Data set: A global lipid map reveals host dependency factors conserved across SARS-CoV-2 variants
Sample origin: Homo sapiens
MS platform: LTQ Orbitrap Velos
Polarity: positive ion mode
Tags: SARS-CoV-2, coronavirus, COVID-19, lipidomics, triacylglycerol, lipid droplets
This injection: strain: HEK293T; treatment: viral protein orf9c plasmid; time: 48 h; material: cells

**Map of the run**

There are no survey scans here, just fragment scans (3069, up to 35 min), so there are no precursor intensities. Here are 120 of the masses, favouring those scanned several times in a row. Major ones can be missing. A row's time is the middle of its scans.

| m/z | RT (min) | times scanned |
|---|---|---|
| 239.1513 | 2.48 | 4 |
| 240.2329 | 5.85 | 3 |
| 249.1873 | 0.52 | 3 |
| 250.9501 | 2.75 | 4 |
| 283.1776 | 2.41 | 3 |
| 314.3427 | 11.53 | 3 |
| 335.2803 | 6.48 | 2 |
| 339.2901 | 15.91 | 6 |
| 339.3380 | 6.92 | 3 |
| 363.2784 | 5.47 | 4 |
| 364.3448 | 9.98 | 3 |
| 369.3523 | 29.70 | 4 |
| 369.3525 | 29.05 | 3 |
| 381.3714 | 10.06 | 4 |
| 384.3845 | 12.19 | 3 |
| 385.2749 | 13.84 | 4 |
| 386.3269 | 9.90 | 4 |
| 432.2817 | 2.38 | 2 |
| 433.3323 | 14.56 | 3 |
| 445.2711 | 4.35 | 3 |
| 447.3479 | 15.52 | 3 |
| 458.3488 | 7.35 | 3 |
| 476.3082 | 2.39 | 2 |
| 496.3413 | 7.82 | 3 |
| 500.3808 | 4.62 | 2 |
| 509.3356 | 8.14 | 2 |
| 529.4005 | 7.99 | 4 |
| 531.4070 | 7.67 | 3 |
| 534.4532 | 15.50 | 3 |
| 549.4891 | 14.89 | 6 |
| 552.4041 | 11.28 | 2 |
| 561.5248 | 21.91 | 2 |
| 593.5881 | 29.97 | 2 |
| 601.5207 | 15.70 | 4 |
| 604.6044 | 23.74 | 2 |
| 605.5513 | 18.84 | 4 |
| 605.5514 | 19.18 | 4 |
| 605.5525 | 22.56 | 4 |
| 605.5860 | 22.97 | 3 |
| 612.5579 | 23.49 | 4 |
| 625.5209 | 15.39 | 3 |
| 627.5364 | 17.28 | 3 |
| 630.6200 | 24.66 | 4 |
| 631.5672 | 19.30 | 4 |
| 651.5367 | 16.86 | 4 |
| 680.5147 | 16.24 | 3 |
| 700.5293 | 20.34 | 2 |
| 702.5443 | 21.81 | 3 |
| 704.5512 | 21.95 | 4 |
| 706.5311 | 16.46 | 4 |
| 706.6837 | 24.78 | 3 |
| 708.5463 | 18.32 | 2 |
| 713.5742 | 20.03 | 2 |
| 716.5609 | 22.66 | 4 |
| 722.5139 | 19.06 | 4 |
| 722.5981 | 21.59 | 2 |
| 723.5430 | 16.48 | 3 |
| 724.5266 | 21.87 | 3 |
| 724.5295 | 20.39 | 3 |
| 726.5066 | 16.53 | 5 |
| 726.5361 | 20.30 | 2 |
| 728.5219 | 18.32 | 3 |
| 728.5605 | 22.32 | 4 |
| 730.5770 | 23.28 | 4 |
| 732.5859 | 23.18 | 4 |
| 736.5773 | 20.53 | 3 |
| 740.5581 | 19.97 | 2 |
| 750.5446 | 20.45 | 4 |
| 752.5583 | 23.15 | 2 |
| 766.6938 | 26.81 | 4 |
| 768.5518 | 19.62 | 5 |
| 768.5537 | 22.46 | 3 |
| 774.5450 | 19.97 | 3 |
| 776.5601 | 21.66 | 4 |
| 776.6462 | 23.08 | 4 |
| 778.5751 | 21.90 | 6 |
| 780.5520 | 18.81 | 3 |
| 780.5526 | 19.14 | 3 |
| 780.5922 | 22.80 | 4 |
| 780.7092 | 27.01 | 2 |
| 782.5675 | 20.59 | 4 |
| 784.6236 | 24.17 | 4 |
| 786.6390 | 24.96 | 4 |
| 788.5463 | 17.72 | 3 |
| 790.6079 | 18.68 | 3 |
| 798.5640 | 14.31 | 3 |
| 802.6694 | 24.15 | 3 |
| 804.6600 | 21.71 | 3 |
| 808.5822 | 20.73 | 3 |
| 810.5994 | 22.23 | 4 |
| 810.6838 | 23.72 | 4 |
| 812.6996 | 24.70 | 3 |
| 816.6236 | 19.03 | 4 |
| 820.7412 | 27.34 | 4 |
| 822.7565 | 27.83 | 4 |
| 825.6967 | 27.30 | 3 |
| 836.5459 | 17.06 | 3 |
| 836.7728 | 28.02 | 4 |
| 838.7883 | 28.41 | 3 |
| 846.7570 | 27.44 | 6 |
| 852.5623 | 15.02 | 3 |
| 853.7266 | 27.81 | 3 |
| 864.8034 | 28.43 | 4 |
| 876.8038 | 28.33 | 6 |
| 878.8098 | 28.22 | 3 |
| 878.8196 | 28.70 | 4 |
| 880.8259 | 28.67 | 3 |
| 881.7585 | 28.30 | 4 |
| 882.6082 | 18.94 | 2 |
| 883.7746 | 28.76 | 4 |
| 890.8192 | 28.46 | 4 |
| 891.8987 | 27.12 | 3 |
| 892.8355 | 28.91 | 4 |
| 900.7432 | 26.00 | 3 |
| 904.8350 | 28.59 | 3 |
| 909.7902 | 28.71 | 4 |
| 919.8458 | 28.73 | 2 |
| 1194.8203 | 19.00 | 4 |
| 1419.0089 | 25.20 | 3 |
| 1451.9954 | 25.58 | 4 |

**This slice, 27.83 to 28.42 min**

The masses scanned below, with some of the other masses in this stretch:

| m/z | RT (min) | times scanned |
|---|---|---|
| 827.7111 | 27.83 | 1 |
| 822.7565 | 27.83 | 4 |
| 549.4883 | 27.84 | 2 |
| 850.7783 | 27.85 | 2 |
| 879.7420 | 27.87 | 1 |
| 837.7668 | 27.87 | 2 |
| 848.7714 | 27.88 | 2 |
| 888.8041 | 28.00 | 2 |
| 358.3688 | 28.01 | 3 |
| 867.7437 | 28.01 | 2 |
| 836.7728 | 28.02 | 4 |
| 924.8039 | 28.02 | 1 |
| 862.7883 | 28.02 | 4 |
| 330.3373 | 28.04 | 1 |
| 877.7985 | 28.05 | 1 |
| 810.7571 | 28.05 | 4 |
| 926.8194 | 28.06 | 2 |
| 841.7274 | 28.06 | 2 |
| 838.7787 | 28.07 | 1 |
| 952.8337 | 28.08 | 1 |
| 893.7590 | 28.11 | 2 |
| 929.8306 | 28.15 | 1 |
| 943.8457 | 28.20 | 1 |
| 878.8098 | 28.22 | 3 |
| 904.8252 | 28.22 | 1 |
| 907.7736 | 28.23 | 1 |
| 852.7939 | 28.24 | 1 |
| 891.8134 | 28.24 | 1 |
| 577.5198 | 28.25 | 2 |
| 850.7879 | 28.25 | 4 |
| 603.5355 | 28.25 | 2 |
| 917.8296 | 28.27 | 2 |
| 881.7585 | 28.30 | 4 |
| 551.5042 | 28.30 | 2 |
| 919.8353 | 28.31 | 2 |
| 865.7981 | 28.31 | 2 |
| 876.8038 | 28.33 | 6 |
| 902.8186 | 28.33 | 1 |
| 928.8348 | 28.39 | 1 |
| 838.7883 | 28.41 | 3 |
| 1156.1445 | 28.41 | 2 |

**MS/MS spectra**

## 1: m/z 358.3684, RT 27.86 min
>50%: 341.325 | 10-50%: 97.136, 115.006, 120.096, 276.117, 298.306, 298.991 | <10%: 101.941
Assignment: Best ion formula, uncertain: C22H48NO2+. Some main peaks are unassigned, so the spectrum may be mixed.

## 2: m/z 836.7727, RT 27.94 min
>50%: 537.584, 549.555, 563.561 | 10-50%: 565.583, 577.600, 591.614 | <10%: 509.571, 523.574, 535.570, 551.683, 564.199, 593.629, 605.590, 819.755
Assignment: Best ion formula, uncertain: C52H102NO6+. This scan alone may not settle the call.

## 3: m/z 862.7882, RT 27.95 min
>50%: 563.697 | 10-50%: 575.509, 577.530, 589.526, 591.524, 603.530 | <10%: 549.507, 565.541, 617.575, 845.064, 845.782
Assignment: Best ion formula, uncertain: C54H104NO6+.

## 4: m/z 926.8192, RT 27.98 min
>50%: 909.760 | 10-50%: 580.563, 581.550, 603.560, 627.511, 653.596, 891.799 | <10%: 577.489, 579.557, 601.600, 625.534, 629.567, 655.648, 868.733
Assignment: Best ion formula, uncertain: C59H108NO6+. Some main peaks are unassigned, so the spectrum may be mixed.

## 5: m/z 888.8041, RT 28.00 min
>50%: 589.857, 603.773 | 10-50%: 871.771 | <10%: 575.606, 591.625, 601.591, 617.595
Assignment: Best ion formula, uncertain: C56H106NO6+. Some main peaks are unassigned, so the spectrum may be mixed.

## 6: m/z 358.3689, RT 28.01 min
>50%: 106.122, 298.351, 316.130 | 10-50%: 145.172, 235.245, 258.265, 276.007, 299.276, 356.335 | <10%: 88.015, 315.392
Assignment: Best ion formula, uncertain: C22H48NO2+.

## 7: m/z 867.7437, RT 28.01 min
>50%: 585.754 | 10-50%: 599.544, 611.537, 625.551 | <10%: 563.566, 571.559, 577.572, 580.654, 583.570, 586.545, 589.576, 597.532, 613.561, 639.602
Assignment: Composition C54H100NaO6+; not identified further. This scan alone may not settle the call.

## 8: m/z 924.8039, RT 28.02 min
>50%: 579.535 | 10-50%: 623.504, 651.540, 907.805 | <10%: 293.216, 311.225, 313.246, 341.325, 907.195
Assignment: triacylglycerol; TG 56:6; C59H102O6; [M+NH4]+.
Annotated peaks: 579.535 C37H71O4+; 623.504 C41H67O4+

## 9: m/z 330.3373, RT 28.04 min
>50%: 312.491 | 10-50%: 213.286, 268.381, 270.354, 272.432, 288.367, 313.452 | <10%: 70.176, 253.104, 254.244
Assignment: Best ion formula, uncertain: C20H44NO2+. This scan alone may not settle the call. Some main peaks are unassigned, so the spectrum may be mixed.

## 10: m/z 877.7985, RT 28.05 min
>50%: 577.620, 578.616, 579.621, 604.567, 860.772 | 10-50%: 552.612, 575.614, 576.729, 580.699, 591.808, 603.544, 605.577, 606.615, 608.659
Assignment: Best ion formula, uncertain: C54H105N2O6+. This scan alone may not settle the call. Confidence 0.72.
Annotated peaks: 575.614 C40H79O+; 579.621 C38H79N2O+; 604.567 C39H74NO3+; 860.772 C54H102NO6+ loss of NH3

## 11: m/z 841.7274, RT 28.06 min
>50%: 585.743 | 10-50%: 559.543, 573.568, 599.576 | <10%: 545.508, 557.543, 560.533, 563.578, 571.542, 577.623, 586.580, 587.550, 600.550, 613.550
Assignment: Composition C52H98NaO6+; not identified further. This scan alone may not settle the call. Some main peaks are unassigned, so the spectrum may be mixed.

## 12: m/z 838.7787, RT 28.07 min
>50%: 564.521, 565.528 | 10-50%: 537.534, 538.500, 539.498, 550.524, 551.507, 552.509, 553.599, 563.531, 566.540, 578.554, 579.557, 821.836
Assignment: Best ion formula, uncertain: C52H102NO6+. The selected precursor is its M+2 isotope peak.

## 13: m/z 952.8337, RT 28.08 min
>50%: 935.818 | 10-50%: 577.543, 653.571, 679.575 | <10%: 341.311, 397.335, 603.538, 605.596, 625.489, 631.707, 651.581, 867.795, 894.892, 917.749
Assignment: Composition C61H110NO6+; not identified further. This scan alone may not settle the call.

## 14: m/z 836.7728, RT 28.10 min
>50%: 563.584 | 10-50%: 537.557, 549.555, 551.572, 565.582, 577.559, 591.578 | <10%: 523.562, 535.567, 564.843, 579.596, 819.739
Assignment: Best ion formula, uncertain: C52H102NO6+. This scan alone may not settle the call.

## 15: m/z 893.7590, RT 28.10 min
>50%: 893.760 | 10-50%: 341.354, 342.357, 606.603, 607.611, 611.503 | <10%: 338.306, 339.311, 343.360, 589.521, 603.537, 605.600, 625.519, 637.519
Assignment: Best ion formula, uncertain: C56H102NaO6+.

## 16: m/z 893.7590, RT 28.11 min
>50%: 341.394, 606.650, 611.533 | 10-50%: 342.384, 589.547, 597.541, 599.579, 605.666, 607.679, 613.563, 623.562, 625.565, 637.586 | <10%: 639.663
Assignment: Best ion formula, uncertain: C56H102NaO6+. This scan alone may not settle the call.

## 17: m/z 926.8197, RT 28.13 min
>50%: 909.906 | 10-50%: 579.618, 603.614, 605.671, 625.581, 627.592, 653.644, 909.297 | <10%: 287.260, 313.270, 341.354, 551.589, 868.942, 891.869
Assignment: Best ion formula, uncertain: C59H108NO6+.

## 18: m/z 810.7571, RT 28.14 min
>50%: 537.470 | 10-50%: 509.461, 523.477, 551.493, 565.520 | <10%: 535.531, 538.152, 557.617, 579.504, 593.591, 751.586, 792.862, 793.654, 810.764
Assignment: Composition C50H100NO6+; not identified further.

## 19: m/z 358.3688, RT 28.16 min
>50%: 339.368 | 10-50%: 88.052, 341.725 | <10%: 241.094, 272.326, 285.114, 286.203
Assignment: Best ion formula, uncertain: C22H48NO2+. Some main peaks are unassigned, so the spectrum may be mixed.

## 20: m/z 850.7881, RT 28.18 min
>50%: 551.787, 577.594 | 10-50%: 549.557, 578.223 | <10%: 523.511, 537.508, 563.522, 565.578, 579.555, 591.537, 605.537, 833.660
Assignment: Best ion formula, uncertain: C53H104NO6+.

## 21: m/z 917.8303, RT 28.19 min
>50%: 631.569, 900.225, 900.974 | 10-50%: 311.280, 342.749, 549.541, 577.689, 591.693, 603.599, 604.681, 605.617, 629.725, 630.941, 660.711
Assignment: Best ion formula, uncertain: C57H109N2O6+. This ion alone may not settle the call.

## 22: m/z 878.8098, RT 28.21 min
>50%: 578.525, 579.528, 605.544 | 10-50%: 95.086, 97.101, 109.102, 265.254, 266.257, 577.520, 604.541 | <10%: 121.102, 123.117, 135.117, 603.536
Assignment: Best ion formula, uncertain: C55H106NO6+. The selected precursor is its M+2 isotope peak.

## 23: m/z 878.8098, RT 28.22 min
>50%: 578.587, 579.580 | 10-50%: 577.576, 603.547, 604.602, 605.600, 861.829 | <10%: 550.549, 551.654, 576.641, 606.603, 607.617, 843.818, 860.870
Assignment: Composition C55H106NO6+; not identified further. The selected precursor is its M+2 isotope peak.

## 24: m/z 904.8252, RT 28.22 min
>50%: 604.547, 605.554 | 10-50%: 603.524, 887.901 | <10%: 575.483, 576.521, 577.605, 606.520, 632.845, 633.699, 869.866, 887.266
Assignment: Composition C57H108NO6+; not identified further. The selected precursor is its M+2 isotope peak.

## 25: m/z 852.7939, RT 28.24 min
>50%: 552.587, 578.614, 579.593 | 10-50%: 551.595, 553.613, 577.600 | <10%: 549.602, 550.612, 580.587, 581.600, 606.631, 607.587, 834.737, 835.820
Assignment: Best ion formula, uncertain: C53H104NO6+. The selected precursor is its M+2 isotope peak.

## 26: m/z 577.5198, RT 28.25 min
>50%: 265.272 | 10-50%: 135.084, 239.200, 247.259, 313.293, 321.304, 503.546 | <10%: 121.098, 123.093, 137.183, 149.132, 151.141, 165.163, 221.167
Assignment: Composition C37H69O4+; not identified further. This scan alone may not settle the call. Some main peaks are unassigned, so the spectrum may be mixed.

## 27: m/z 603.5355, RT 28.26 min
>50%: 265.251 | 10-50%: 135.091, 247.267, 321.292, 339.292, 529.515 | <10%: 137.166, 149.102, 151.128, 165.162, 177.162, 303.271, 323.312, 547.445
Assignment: Composition C39H71O4+; not identified further.

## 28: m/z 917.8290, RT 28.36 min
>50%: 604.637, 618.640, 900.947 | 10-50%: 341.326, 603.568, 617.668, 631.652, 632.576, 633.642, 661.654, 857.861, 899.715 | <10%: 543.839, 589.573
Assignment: Best ion formula, uncertain: C57H109N2O6+. This ion alone may not settle the call.

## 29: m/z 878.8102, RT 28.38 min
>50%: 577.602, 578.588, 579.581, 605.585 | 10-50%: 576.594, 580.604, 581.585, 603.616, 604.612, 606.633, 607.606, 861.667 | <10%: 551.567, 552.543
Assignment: Best ion formula, uncertain: C55H106NO6+. The selected precursor is its M+2 isotope peak.

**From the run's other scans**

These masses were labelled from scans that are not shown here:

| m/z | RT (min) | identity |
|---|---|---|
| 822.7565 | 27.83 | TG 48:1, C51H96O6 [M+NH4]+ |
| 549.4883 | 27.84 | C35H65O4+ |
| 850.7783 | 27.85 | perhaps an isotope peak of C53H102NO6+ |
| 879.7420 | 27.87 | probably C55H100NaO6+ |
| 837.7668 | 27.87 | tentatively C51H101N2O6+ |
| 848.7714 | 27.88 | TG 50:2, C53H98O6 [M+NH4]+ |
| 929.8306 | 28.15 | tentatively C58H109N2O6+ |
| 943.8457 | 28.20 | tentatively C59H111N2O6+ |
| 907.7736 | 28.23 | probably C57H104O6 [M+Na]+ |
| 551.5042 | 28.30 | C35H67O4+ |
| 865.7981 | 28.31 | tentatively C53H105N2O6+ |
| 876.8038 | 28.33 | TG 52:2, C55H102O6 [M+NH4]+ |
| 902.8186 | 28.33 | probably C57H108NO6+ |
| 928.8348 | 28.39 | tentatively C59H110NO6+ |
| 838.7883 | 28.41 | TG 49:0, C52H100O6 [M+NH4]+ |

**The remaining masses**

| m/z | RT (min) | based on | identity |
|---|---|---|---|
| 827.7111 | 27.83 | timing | probably [M+Na]+ of the molecule that gives 822.7565 (TG 48:1) |
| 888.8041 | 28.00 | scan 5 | tentatively C56H106NO6+ (the spectrum may be mixed) |
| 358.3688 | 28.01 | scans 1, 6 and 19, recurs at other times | tentatively C22H48NO2+ (the spectrum may be mixed) (perhaps background, or a peak's tail) |
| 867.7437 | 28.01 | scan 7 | probably C54H100NaO6+ |
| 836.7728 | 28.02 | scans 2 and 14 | tentatively C52H102NO6+ |
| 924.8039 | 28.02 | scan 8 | TG 56:6, C59H102O6 [M+NH4]+ |
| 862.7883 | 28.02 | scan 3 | tentatively C54H104NO6+ |
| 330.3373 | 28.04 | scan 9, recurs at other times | tentatively C20H44NO2+ (the spectrum may be mixed) (perhaps background, or a peak's tail) |
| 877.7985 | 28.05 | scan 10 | tentatively C54H105N2O6+ |
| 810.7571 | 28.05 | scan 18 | probably C50H100NO6+ |
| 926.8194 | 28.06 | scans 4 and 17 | tentatively C59H108NO6+ (the spectrum may be mixed) |
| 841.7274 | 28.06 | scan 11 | probably C52H98NaO6+ (the spectrum may be mixed) |
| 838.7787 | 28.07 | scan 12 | perhaps an isotope peak of C52H102NO6+ |
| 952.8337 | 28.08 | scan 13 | probably C61H110NO6+ |
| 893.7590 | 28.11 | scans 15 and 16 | tentatively C56H102NaO6+ |
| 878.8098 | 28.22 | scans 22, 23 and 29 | perhaps an isotope peak of C55H106NO6+ |
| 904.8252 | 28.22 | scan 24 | perhaps an isotope peak of C57H108NO6+ |
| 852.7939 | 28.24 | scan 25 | perhaps an isotope peak of C53H104NO6+ |
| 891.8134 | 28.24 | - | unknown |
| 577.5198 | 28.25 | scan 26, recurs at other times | probably C37H69O4+ (the spectrum may be mixed) (perhaps background, or a peak's tail) |
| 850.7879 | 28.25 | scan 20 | tentatively C53H104NO6+ |
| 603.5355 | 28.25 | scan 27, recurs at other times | probably C39H71O4+ (perhaps background, or a peak's tail) |
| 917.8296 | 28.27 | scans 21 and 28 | tentatively C57H109N2O6+ |
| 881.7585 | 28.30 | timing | probably [M+Na]+ of the molecule that gives 876.8038 (TG 52:2) |
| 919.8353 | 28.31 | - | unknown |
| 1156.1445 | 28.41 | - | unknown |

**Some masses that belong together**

- At 27.83 min, 2 masses probably come from one molecule, TG 48:1 (C51H96O6): 822.7565 [M+NH4]+ and 827.7111 [M+Na]+.
- At 28.33 min, 2 masses probably come from one molecule, TG 52:2 (C55H102O6): 876.8038 [M+NH4]+ and 881.7585 [M+Na]+.